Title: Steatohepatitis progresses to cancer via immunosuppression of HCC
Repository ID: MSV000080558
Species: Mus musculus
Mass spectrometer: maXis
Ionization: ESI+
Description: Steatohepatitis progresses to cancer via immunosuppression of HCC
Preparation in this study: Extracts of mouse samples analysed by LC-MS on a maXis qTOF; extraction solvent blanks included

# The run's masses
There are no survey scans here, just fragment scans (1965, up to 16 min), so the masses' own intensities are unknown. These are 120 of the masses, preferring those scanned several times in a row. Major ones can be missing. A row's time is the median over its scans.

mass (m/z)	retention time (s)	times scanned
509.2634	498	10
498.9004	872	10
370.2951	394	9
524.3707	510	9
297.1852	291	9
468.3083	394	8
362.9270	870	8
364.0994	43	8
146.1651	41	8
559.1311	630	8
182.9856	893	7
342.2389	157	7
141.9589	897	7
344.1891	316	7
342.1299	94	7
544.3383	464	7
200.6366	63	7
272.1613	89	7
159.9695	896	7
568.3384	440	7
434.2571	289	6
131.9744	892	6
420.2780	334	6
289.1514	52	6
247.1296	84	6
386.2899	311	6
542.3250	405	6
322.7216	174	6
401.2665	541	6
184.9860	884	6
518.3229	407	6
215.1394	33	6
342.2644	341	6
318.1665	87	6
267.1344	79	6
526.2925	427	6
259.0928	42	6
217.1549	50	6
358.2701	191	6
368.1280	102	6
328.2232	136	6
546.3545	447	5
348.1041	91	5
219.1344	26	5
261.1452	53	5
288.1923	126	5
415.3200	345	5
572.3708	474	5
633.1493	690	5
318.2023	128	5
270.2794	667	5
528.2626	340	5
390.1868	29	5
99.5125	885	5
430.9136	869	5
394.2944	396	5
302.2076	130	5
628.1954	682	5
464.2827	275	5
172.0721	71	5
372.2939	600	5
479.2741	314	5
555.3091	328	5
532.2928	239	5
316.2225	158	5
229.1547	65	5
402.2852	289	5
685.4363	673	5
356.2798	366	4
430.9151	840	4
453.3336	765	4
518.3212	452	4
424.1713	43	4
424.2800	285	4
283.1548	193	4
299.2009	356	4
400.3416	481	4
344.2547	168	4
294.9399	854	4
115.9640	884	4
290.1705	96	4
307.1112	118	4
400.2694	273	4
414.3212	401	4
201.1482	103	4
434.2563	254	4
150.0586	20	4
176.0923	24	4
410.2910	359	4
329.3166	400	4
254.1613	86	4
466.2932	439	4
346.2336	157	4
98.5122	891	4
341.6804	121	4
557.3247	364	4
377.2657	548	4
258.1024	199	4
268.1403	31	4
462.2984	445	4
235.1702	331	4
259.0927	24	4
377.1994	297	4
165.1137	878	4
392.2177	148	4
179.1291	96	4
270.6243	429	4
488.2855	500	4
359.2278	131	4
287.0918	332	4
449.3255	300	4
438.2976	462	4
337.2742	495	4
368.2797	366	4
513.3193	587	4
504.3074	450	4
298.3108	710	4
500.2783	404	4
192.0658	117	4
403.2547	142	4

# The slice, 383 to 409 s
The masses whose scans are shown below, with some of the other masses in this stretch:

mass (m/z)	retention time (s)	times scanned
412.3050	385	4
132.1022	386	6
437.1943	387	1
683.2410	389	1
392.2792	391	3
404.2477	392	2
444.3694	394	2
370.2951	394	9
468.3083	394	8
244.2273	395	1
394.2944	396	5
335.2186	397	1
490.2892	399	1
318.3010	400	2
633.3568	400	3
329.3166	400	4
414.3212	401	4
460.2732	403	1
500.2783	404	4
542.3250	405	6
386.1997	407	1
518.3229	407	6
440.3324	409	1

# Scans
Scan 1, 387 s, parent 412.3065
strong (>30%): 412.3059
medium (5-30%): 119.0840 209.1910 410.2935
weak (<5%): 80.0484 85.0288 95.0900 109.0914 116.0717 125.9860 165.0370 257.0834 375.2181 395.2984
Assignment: Tentative composition C23H42NO5+. A better scan would help confirm this.

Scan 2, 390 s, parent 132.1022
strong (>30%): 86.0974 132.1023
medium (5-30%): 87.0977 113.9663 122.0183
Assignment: [M+H]+ of C6H13NO2; a weak lead is Leucine, CC(C)CC(N)C(=O)O or something close to it.
Peak assignments:
  m/z 132.1023 precursor
  m/z 86.0974 C5H12N+

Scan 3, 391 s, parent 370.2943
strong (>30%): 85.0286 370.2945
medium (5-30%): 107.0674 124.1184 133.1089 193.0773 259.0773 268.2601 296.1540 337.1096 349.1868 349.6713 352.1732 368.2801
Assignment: Tentative composition C21H40NO4+.

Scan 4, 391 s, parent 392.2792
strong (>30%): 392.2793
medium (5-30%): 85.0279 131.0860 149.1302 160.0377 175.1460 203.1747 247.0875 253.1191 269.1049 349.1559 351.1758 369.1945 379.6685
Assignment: Tentative composition C23H38NO4+. A better scan would help confirm this.

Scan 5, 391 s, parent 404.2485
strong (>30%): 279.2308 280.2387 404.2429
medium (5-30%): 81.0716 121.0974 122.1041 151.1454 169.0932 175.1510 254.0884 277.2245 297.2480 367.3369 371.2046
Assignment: Tentative composition C20H38NO5S+. A better scan would help confirm this.

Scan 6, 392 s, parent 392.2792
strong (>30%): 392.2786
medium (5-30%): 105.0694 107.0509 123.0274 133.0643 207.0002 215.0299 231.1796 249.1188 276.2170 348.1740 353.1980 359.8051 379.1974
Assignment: Tentative composition C23H38NO4+. A better scan would help confirm this.

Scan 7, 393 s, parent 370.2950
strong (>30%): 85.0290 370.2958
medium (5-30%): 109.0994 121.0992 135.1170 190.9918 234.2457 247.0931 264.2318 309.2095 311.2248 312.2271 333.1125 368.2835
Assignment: Tentative composition C21H40NO4+.

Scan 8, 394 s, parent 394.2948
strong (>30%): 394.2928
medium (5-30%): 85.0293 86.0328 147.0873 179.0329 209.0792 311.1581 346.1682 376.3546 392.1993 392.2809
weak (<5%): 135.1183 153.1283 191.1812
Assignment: Composition C23H40NO4+; not identified further. A better scan would help confirm this.

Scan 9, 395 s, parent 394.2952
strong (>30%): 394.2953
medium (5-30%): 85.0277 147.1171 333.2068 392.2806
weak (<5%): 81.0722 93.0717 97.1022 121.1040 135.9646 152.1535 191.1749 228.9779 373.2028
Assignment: Tentative composition C23H40NO4+.

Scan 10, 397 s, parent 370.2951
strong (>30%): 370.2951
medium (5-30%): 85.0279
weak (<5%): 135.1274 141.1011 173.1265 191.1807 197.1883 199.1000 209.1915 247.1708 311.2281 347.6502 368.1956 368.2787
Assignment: Tentative composition C21H40NO4+.

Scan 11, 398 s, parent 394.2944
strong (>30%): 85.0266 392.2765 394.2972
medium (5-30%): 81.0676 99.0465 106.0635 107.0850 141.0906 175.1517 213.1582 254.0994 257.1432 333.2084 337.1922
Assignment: Tentative composition C23H40NO4+.

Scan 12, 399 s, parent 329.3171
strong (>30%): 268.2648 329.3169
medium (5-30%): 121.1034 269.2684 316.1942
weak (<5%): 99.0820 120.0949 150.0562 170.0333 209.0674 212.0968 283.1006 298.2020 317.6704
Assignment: Tentative composition C19H41N2O2+.
Peak assignments:
  m/z 329.3169 precursor
  m/z 268.2648 C17H34NO+
  m/z 99.0820 C6H11O+
Possible structures for C19H40N2O2 [M+H]+ (probability):
  N,N-dimethyl-3-(tetradecanoylamino)propan-1-amine oxide, CCCCCCCCCCCCCC(=O)NCCC[N+](C)(C)[O-] 38%
  other 62%

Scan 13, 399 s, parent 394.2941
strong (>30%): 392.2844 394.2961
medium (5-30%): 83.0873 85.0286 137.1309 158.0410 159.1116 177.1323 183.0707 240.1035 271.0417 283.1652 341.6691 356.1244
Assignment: Tentative composition C23H40NO4+. A better scan would help confirm this.

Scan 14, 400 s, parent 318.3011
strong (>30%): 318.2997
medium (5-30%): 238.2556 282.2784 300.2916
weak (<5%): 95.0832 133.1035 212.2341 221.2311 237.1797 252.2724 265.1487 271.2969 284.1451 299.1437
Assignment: Tentative composition C18H40NO3+.
Peak assignments:
  m/z 318.2997 precursor
  m/z 300.2916 C18H38NO2+
  m/z 282.2784 C18H36NO+

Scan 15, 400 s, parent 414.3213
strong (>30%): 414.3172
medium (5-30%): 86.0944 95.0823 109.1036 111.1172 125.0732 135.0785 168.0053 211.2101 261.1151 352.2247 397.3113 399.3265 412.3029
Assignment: Tentative composition C23H44NO5+. A better scan would help confirm this.

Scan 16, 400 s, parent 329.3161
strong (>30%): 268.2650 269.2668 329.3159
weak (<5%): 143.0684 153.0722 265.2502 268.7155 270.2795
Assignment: Tentative composition C19H41N2O2+. This ion alone may not settle the call.
Peak assignments:
  m/z 329.3159 precursor
  m/z 268.2650 C17H34NO+

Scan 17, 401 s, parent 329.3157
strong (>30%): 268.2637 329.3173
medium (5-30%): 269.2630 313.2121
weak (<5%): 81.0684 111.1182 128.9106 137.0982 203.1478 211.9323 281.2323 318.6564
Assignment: Tentative composition C19H41N2O2+. This ion alone may not settle the call.
Peak assignments:
  m/z 329.3173 precursor
  m/z 268.2637 C17H34NO+

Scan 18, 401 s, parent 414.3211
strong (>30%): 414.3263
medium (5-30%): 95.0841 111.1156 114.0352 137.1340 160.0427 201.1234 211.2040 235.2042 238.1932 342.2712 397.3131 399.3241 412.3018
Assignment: By mass alone: 137.1340 C10H17+, 111.1156 C8H15+.

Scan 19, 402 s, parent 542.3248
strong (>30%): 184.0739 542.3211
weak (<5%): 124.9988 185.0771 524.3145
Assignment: Probably LPC 20:5, C28H48NO7P, as [M+H]+.

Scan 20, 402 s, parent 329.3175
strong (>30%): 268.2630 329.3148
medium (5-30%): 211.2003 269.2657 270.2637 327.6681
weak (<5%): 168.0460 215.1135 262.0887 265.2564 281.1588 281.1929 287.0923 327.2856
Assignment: Tentative composition C19H41N2O2+.
Peak assignments:
  m/z 329.3148 precursor
  m/z 268.2630 C17H34NO+
Possible structures for C19H40N2O2 [M+H]+ (probability):
  N,N-dimethyl-3-(tetradecanoylamino)propan-1-amine oxide, CCCCCCCCCCCCCC(=O)NCCC[N+](C)(C)[O-] 44%
  other 56%

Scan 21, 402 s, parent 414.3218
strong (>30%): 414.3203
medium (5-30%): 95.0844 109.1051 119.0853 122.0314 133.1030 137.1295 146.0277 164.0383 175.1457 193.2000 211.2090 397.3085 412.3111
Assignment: Tentative composition C23H44NO5+. A better scan would help confirm this.

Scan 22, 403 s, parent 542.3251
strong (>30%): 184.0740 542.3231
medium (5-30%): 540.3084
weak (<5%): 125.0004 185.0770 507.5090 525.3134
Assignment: Probably LPC 20:5, C28H48NO7P, as [M+H]+.

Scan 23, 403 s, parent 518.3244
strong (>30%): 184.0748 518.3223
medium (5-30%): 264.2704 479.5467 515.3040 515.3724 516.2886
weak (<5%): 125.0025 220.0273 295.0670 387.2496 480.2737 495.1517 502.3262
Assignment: Tentative composition C26H49NO7P+.
Peak assignments:
  m/z 518.3223 precursor
  m/z 264.2704 C18H34N+

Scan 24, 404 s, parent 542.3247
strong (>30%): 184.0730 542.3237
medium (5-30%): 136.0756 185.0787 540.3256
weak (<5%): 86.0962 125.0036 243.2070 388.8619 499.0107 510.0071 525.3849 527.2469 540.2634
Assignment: A weak lead: LPC 20:5, C28H48NO7P, [M+H]+.
Peak assignments:
  m/z 542.3237 precursor
  m/z 184.0730 C5H15NO4P+
  m/z 136.0756 C8H10NO+

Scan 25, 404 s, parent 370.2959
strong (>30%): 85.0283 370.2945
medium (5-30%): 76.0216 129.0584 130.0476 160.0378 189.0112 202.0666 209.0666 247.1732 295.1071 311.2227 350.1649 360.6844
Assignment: Tentative composition C21H40NO4+.

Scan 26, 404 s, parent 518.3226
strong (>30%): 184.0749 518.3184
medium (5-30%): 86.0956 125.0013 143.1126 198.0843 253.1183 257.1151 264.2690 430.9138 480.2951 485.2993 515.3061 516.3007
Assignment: Ion C26H49NO7P+, likely [M+H]+ of C26H48NO7P; structure open.
Peak assignments:
  m/z 518.3184 precursor
  m/z 264.2690 C18H34N+
  m/z 253.1183 C10H22O5P+
  m/z 125.0013 C2H6O4P+
  m/z 86.0956 C5H12N+

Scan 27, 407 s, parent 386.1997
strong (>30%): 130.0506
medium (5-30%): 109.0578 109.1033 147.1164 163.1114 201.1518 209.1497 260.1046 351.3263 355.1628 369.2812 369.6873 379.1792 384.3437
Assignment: Tentative composition C19H32NO5S+. A better scan would help confirm this.

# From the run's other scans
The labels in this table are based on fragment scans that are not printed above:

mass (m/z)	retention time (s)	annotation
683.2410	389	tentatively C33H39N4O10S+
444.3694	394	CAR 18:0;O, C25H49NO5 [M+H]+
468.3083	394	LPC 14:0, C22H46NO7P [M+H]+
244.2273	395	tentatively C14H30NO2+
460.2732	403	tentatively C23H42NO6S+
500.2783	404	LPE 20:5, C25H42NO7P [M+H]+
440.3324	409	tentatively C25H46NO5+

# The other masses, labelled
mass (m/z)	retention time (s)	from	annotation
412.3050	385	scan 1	tentatively C23H42NO5+
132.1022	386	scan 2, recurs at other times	tentatively Leucine or an isomer, C6H13NO2 [M+H]+ (perhaps background, or a peak's tail)
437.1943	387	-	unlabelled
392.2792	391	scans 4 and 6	tentatively C23H38NO4+
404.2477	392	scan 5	tentatively C20H38NO5S+
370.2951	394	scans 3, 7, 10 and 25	tentatively C21H40NO4+
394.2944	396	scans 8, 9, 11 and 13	probably C23H40NO4+
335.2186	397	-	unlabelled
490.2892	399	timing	probably [M+Na]+ of the molecule that gives 468.3083 (LPC 14:0)
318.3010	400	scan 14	tentatively C18H40NO3+
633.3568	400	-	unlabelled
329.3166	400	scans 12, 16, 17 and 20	tentatively C19H41N2O2+
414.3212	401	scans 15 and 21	tentatively C23H44NO5+
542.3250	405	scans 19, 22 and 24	likely LPC 20:5, C28H48NO7P [M+H]+
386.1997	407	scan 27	tentatively C19H32NO5S+
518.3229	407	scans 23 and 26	probably C26H48NO7P [M+H]+

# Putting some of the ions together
- At 394 s, 2 masses probably come from one molecule, LPC 14:0 (C22H46NO7P): 468.3083 [M+H]+ and 490.2892 [M+Na]+.